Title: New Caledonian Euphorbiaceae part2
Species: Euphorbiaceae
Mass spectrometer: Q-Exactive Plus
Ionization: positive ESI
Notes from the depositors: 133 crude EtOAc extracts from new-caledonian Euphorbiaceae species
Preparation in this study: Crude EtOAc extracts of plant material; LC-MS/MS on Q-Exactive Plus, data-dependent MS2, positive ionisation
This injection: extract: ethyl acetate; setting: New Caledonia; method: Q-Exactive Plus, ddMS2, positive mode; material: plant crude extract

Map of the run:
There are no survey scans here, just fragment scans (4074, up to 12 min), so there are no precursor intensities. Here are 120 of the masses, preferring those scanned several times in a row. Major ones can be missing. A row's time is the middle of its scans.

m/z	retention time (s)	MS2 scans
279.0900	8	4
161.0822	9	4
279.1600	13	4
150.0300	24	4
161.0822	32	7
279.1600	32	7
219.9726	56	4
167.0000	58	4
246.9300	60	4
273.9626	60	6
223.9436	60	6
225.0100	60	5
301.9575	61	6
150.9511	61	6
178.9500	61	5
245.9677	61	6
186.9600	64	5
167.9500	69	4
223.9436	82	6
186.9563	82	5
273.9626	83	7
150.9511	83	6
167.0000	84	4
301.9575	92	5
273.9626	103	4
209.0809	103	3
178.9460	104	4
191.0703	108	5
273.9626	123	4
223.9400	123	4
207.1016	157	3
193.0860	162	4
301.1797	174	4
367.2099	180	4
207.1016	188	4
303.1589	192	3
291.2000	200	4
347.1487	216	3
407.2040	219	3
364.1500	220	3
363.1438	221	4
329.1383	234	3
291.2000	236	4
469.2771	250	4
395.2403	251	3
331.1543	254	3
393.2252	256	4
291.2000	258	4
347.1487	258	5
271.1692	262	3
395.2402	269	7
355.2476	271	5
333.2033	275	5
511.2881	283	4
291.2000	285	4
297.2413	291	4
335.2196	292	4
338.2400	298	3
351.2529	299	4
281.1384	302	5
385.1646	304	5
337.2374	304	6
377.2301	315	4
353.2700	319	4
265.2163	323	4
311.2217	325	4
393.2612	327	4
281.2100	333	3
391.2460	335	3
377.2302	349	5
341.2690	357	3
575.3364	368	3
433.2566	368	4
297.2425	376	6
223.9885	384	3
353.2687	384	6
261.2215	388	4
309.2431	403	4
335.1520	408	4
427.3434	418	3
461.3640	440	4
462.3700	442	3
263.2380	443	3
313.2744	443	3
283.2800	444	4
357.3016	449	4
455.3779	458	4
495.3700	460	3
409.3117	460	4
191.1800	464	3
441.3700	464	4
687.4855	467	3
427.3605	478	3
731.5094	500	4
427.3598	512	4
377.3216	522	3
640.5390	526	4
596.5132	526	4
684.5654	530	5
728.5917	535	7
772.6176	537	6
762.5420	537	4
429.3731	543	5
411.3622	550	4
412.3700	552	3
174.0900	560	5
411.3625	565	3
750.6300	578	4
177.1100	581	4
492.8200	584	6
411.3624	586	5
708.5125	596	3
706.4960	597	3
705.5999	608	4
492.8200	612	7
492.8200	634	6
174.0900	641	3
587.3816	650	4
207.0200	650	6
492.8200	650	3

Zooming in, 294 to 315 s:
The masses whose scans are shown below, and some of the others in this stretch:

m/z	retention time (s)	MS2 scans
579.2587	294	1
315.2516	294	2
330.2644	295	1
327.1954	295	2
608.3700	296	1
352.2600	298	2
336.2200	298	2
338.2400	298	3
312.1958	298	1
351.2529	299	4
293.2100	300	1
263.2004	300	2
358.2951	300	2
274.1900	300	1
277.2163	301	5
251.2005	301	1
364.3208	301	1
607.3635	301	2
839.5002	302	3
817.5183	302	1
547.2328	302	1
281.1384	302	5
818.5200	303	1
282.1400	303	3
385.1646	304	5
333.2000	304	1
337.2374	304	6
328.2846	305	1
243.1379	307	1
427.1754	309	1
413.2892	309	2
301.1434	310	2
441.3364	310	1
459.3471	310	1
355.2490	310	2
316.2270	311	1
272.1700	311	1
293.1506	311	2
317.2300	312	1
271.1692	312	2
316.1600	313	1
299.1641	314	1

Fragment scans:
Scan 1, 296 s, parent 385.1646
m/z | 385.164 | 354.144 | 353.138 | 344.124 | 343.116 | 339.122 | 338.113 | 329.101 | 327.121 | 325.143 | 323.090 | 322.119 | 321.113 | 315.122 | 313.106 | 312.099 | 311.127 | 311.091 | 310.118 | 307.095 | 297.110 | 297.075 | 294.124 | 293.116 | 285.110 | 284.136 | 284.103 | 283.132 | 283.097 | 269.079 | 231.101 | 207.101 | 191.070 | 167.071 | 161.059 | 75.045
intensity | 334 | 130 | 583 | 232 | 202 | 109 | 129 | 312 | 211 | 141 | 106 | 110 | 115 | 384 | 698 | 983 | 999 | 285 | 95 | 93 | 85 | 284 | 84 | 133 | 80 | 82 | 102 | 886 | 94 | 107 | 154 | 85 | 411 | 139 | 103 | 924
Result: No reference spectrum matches. Formula: undetermined. Small ions: 75.045 C3H7O2+.

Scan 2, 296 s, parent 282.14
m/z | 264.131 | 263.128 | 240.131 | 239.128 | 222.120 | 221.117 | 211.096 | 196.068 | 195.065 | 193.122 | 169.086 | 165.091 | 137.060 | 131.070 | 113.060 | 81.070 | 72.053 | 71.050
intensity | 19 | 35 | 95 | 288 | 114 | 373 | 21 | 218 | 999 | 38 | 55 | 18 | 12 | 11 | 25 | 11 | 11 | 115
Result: Ion formula probably C15H21O5+. What was isolated is the M+1 isotope of that ion. (p = 0.72)

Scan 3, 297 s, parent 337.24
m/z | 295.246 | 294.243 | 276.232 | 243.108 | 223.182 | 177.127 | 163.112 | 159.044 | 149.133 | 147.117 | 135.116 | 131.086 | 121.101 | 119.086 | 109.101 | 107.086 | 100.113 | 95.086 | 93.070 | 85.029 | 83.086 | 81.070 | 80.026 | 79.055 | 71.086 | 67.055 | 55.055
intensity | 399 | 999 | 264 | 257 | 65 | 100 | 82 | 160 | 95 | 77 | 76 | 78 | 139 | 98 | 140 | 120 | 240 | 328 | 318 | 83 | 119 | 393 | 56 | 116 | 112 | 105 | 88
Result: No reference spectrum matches. Formula: undetermined. Small ions: 149.133 C11H17+, 147.117 C11H15+, 131.086 C10H11+, 119.086 C9H11+, 109.101 C8H13+, 107.086 C8H11+, 100.113 C6H14N+, 95.086 C7H11+, 93.070 C7H9+, 85.029 C4H5O2+, 83.086 C6H11+, 81.070 C6H9+, 79.055 C6H7+, 71.086 C5H11+, 67.055 C5H7+, 55.055 C4H7+.

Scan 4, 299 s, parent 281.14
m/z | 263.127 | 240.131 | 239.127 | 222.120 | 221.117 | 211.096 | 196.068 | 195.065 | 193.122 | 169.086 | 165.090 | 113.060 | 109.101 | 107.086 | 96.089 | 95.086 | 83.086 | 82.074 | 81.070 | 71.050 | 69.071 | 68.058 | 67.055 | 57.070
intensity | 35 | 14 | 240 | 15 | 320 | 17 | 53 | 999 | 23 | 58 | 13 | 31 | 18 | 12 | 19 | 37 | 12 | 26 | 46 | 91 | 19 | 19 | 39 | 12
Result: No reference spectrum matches. Formula: undetermined. Small ions: 71.050 C4H7O+.

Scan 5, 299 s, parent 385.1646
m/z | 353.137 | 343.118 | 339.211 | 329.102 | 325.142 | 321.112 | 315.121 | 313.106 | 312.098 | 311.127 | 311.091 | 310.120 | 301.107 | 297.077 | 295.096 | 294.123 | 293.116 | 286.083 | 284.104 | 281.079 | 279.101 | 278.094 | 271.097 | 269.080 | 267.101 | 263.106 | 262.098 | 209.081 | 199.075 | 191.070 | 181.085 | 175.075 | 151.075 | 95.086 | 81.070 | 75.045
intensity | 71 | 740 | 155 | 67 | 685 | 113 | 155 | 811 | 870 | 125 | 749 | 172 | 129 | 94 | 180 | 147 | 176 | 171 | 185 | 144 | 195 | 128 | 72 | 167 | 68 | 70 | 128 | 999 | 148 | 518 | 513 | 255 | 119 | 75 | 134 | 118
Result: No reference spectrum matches. Formula: undetermined. Small ions: 95.086 C7H11+, 81.070 C6H9+, 75.045 C3H7O2+.

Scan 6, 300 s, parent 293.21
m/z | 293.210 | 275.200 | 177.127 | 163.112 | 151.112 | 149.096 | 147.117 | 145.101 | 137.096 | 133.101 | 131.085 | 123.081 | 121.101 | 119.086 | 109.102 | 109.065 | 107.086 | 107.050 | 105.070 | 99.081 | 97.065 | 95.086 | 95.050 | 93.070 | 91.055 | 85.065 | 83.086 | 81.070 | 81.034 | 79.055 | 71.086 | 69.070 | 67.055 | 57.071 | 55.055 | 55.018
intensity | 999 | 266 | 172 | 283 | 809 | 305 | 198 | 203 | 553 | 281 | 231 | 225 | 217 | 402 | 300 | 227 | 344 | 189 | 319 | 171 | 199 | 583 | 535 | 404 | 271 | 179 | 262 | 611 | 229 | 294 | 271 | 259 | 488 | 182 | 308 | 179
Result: Formula only (level 4): ion C18H29O3+; adduct uncertain.
Peak formulas, by exact mass: 55.018: C3H3O+; 55.055: C4H7+; 57.071: C4H9+; 67.055: C5H7+; 69.070: C5H9+; 71.086: C5H11+; 79.055: C6H7+; 81.034: C5H5O+; 81.070: C6H9+; 83.086: C6H11+; 85.065: C5H9O+; 91.055: C7H7+; 93.070: C7H9+; 95.050: C6H7O+ (loss of C12H22O2); 95.086: C7H11+ (loss of C11H18O3); 97.065: C6H9O+ (loss of C12H20O2); 99.081: C6H11O+ (loss of C12H18O2); 105.070: C8H9+ (loss of C10H20O3); 107.050: C7H7O+ (loss of C11H22O2); 107.086: C8H11+ (loss of C10H18O3); 109.065: C7H9O+ (loss of C11H20O2); 109.102: C8H13+ (loss of C10H16O3); 119.086: C9H11+ (loss of C9H18O3); 123.081: C8H11O+ (loss of C10H18O2); 131.085: C10H11+ (loss of C8H18O3); 133.101: C10H13+ (loss of C8H16O3); 137.096: C9H13O+ (loss of C9H16O2); 145.101: C11H13+ (loss of C7H16O3); 147.117: C11H15+ (loss of C7H14O3); 149.096: C10H13O+ (loss of C8H16O2); 151.112: C10H15O+ (loss of C8H14O2); 163.112: C11H15O+ (loss of C7H14O2); 177.127: C12H17O+ (loss of C6H12O2); 275.200: C18H27O2+ (loss of H2O); 293.210: precursor

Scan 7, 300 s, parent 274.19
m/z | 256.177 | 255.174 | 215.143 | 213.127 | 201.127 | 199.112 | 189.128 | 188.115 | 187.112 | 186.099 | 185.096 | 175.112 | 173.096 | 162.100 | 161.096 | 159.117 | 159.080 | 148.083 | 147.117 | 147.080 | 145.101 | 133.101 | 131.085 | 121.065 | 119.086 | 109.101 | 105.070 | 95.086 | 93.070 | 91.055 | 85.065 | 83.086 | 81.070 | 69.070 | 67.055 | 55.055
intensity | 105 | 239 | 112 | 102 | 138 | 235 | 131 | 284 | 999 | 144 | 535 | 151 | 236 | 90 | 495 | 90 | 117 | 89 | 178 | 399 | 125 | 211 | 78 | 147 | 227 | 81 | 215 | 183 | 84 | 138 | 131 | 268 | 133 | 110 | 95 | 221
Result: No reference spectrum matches. Formula: undetermined. Small ions: 159.117 C12H15+, 147.117 C11H15+, 145.101 C11H13+, 133.101 C10H13+, 131.085 C10H11+, 119.086 C9H11+, 109.101 C8H13+, 105.070 C8H9+, 95.086 C7H11+, 93.070 C7H9+, 91.055 C7H7+, 83.086 C6H11+, 81.070 C6H9+, 69.070 C5H9+, 67.055 C5H7+, 55.055 C4H7+.

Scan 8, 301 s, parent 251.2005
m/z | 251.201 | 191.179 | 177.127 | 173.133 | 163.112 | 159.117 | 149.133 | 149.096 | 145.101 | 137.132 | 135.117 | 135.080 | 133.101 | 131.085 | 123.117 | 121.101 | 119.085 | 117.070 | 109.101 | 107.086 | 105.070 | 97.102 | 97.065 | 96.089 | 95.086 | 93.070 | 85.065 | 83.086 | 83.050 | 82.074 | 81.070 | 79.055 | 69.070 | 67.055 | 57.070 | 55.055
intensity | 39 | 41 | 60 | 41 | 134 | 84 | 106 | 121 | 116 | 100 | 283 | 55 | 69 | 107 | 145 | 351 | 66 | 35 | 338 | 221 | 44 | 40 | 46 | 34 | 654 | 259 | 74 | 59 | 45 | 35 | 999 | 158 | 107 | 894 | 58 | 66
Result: Level 3: C16H26O2 | [M+H]+ | Sclareolide or isomer | CC1(C)CCCC2(C)C1CCC1(C)OC(=O)CC12. (Naphthofurans).
Peak formulas, by exact mass: 55.055: C4H7+ (loss of C12H20O2); 57.070: C4H9+ (loss of C12H18O2); 67.055: C5H7+ (loss of C11H20O2); 69.070: C5H9+ (loss of C11H18O2); 79.055: C6H7+ (loss of C10H20O2); 81.070: C6H9+ (loss of C10H18O2); 83.086: C6H11+ (loss of C10H16O2); 85.065: C5H9O+ (loss of C11H18O); 93.070: C7H9+ (loss of C9H18O2); 95.086: C7H11+ (loss of C9H16O2); 97.065: C6H9O+ (loss of C10H18O); 105.070: C8H9+ (loss of C8H18O2); 107.086: C8H11+ (loss of C8H16O2); 109.101: C8H13+ (loss of C8H14O2); 117.070: C9H9+; 119.085: C9H11+ (loss of C7H16O2); 133.101: C10H13+ (loss of C6H14O2); 135.117: C10H15+ (loss of C6H12O2); 149.133: C11H17+ (loss of C5H10O2); 191.179: C14H23+ (loss of C2H4O2); 251.201: precursor

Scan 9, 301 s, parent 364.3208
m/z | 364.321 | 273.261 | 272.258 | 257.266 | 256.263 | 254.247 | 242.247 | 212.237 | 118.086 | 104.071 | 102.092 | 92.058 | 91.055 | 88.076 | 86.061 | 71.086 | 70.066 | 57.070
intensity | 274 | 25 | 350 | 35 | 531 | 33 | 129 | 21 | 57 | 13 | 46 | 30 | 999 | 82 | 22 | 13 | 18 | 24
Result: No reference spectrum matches. Formula: undetermined. Small ions: 118.086 C5H12NO2+, 91.055 C7H7+, 88.076 C4H10NO+. Commonly read as 91.055 (benzyl or tropylium), though other structures fit.

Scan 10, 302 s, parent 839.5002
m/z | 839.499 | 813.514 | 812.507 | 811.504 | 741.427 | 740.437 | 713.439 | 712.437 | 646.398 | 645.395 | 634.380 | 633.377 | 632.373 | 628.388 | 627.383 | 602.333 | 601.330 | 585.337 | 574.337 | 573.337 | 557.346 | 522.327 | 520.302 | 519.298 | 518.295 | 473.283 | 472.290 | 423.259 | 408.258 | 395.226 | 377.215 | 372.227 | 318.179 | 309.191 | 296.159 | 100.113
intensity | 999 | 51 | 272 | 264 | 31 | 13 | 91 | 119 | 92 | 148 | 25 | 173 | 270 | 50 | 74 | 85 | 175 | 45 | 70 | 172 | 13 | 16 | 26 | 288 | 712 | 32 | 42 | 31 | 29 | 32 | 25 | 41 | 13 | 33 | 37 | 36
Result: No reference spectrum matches. Formula: undetermined. Small ions: 100.113 C6H14N+.

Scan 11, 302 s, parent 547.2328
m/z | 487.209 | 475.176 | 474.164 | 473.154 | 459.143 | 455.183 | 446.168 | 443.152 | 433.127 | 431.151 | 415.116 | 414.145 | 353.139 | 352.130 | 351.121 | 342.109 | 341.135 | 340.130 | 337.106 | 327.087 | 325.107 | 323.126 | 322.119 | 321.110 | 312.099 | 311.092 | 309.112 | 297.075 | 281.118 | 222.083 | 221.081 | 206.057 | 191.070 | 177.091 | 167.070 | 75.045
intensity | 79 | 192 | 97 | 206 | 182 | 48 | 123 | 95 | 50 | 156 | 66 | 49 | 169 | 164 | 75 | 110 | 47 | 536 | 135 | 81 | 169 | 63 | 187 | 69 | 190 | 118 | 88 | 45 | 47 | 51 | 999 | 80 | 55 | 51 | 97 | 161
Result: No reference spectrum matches. Formula: undetermined. Small ions: 75.045 C3H7O2+.

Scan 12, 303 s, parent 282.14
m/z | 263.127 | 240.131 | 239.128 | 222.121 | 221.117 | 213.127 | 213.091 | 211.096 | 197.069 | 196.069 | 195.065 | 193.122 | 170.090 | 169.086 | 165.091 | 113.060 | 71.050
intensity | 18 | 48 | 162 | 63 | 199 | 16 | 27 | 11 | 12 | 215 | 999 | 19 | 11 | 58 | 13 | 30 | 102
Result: Ion formula probably C15H21O5+. What was isolated is the M+1 isotope of that ion. (p = 0.74)

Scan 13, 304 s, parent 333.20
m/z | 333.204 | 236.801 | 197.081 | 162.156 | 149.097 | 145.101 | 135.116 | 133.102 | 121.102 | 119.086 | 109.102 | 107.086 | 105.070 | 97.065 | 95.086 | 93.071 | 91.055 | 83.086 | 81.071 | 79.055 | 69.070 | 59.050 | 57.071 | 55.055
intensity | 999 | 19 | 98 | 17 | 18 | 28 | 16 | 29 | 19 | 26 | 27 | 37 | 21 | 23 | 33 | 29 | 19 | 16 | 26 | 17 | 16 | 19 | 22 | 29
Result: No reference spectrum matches. Formula: undetermined. Small ions: 149.097 C10H13O+, 145.101 C11H13+, 133.102 C10H13+, 119.086 C9H11+, 109.102 C8H13+, 107.086 C8H11+, 105.070 C8H9+, 95.086 C7H11+, 93.071 C7H9+, 91.055 C7H7+, 83.086 C6H11+, 81.071 C6H9+, 79.055 C6H7+, 69.070 C5H9+, 59.050 C3H7O+, 57.071 C4H9+, 55.055 C4H7+. Commonly read as 91.055 (benzyl or tropylium), though other structures fit.

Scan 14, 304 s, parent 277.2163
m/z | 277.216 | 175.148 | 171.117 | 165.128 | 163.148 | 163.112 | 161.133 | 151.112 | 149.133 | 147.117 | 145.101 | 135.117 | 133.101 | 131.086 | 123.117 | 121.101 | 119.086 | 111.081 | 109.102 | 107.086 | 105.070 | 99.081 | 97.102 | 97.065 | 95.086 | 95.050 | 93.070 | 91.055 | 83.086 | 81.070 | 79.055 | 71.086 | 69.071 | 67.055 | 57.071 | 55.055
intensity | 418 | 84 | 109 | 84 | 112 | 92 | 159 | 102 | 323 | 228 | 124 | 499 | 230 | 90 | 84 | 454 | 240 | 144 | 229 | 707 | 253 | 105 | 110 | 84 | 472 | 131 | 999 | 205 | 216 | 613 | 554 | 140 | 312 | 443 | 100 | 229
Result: [M+H]+ of FA 18:4, C18H28O2; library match, given at the level the spectrum supports. Double-bond position and branching are not determined. (fatty acid).
Peak formulas, by exact mass: 55.055: C4H7+; 57.071: C4H9+; 67.055: C5H7+; 69.071: C5H9+; 71.086: C5H11+; 79.055: C6H7+ (loss of C12H22O2); 81.070: C6H9+ (loss of C12H20O2); 83.086: C6H11+ (loss of C12H18O2); 91.055: C7H7+ (loss of C11H22O2); 93.070: C7H9+ (loss of C11H20O2); 95.050: C6H7O+ (loss of C12H22O); 95.086: C7H11+ (loss of C11H18O2); 97.065: C6H9O+ (loss of C12H20O); 97.102: C7H13+ (loss of C11H16O2); 99.081: C6H11O+ (loss of C12H18O); 105.070: C8H9+ (loss of C10H20O2); 107.086: C8H11+ (loss of C10H18O2); 109.102: C8H13+ (loss of C10H16O2); 111.081: C7H11O+ (loss of C11H18O); 119.086: C9H11+ (loss of C9H18O2); 123.117: C9H15+ (loss of C9H14O2); 131.086: C10H11+ (loss of C8H18O2); 133.101: C10H13+ (loss of C8H16O2); 135.117: C10H15+ (loss of C8H14O2); 145.101: C11H13+ (loss of C7H16O2); 147.117: C11H15+ (loss of C7H14O2); 149.133: C11H17+ (loss of C7H12O2); 151.112: C10H15O+ (loss of C8H14O); 161.133: C12H17+ (loss of C6H12O2); 163.148: C12H19+ (loss of C6H10O2); 165.128: C11H17O+ (loss of C7H12O); 175.148: C13H19+ (loss of C5H10O2); 277.216: precursor

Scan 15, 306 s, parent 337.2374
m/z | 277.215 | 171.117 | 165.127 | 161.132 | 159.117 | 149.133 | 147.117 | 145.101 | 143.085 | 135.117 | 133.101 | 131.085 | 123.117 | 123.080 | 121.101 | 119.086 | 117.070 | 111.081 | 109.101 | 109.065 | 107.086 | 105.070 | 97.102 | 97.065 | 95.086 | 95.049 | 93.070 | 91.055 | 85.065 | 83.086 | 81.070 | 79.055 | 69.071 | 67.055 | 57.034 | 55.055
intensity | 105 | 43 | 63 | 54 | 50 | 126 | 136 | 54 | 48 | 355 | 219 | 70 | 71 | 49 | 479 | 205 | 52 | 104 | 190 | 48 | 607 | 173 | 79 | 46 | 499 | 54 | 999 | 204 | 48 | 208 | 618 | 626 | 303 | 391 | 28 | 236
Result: Putatively Prostaglandin H1 (C20H34O5, [M+H-H2O]+): CCCCCC(O)C=CC1C2CC(OO2)C1CCCCCCC(=O)O Isomers are not excluded. (Fatty Acyls).
Peak formulas, by exact mass: 55.055: C4H7+; 67.055: C5H7+; 69.071: C5H9+; 79.055: C6H7+; 81.070: C6H9+; 83.086: C6H11+; 85.065: C5H9O+; 91.055: C7H7+; 93.070: C7H9+; 95.086: C7H11+; 97.065: C6H9O+; 97.102: C7H13+; 105.070: C8H9+; 107.086: C8H11+; 109.101: C8H13+; 117.070: C9H9+; 119.086: C9H11+; 123.117: C9H15+; 131.085: C10H11+; 133.101: C10H13+; 135.117: C10H15+; 143.085: C11H11+; 145.101: C11H13+ (loss of C9H20O4); 147.117: C11H15+ (loss of C9H18O4); 149.133: C11H17+ (loss of C9H16O4); 161.132: C12H17+ (loss of C8H16O4)

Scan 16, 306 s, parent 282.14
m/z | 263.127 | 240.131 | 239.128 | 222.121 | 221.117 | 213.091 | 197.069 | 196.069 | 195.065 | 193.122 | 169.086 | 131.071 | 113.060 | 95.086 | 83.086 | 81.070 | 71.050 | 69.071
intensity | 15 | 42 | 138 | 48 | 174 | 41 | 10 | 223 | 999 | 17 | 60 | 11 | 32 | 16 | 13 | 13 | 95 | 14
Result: Ion formula probably C15H21O5+. What was isolated is the M+1 isotope of that ion. (p = 0.71)

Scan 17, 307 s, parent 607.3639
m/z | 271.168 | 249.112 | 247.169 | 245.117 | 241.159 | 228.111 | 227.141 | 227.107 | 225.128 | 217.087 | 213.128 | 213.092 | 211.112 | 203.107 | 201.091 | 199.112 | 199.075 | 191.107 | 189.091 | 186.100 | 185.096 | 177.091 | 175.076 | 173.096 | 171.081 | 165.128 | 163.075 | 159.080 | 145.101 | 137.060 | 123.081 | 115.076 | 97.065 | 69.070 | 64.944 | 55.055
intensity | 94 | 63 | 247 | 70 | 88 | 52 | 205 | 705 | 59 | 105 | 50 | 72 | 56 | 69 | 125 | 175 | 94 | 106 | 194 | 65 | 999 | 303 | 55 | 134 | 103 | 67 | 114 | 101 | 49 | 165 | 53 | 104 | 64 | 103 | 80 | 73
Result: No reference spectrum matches. Formula: undetermined. Small ions: 69.070 C5H9+, 55.055 C4H7+.

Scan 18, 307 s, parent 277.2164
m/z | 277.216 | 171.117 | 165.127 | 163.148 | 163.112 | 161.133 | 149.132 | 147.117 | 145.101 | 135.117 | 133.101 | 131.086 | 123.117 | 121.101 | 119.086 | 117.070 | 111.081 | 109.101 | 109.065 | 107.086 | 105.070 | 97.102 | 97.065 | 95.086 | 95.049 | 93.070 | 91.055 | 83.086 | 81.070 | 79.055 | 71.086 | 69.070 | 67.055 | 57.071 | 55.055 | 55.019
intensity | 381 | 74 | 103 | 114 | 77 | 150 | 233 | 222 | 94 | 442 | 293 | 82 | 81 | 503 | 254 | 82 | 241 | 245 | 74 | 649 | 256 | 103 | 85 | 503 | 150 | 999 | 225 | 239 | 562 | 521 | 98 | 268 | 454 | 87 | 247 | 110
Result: [M+H]+ of FA 18:4, C18H28O2; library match, given at the level the spectrum supports. Double-bond position and branching are not determined. (fatty acid).
Peak formulas, by exact mass: 55.055: C4H7+; 57.071: C4H9+; 67.055: C5H7+; 69.070: C5H9+; 71.086: C5H11+; 79.055: C6H7+ (loss of C12H22O2); 81.070: C6H9+ (loss of C12H20O2); 83.086: C6H11+ (loss of C12H18O2); 91.055: C7H7+ (loss of C11H22O2); 93.070: C7H9+ (loss of C11H20O2); 95.049: C6H7O+ (loss of C12H22O); 95.086: C7H11+ (loss of C11H18O2); 97.065: C6H9O+ (loss of C12H20O); 97.102: C7H13+ (loss of C11H16O2); 105.070: C8H9+ (loss of C10H20O2); 107.086: C8H11+ (loss of C10H18O2); 109.065: C7H9O+ (loss of C11H20O); 109.101: C8H13+ (loss of C10H16O2); 111.081: C7H11O+ (loss of C11H18O); 117.070: C9H9+ (loss of C9H20O2); 119.086: C9H11+ (loss of C9H18O2); 123.117: C9H15+ (loss of C9H14O2); 131.086: C10H11+ (loss of C8H18O2); 133.101: C10H13+ (loss of C8H16O2); 135.117: C10H15+ (loss of C8H14O2); 145.101: C11H13+ (loss of C7H16O2); 147.117: C11H15+ (loss of C7H14O2); 149.132: C11H17+ (loss of C7H12O2); 161.133: C12H17+ (loss of C6H12O2); 163.148: C12H19+ (loss of C6H10O2); 165.127: C11H17O+ (loss of C7H12O); 277.216: precursor

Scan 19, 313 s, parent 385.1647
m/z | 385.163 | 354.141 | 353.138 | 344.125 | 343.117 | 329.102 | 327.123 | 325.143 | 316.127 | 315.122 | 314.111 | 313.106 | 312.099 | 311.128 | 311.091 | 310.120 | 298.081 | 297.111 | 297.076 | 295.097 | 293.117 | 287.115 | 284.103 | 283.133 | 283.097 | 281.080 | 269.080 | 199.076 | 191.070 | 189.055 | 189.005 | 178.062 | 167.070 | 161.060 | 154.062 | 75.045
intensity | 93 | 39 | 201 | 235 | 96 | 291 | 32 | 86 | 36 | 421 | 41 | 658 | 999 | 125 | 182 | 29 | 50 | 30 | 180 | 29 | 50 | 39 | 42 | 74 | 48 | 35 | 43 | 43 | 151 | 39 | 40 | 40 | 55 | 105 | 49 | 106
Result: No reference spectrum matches. Formula: undetermined. Small ions: 75.045 C3H7O2+.

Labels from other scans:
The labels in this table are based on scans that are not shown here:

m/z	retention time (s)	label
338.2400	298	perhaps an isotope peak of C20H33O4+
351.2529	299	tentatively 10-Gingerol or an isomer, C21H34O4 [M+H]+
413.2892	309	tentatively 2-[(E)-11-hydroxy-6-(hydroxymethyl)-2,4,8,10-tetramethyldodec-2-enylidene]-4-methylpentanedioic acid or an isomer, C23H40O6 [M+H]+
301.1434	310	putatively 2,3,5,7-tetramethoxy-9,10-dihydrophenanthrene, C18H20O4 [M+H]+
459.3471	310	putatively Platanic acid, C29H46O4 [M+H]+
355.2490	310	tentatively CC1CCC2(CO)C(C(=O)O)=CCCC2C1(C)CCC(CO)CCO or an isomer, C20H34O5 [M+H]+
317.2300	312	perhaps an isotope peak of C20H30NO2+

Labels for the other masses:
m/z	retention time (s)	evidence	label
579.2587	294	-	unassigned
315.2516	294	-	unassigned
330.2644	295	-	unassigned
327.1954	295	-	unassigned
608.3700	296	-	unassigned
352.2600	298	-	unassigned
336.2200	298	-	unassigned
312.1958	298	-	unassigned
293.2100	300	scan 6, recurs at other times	C18H29O3+ (perhaps background, or a peak's tail)
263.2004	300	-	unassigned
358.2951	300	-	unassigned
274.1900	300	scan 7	unassigned
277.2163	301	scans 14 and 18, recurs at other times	putatively FA 18:4, C18H28O2 [M+H]+ (perhaps background, or a peak's tail)
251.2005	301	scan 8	tentatively Sclareolide or an isomer, C16H26O2 [M+H]+
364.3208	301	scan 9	unassigned
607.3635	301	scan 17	unassigned
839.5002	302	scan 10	unassigned
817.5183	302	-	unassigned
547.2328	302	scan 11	unassigned
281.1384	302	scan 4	unassigned
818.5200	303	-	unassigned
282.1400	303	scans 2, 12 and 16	perhaps an isotope peak of C15H21O5+
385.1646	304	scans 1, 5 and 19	unassigned
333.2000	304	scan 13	unassigned
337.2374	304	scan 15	putatively Prostaglandin H1, C20H34O5 [M+H-H2O]+
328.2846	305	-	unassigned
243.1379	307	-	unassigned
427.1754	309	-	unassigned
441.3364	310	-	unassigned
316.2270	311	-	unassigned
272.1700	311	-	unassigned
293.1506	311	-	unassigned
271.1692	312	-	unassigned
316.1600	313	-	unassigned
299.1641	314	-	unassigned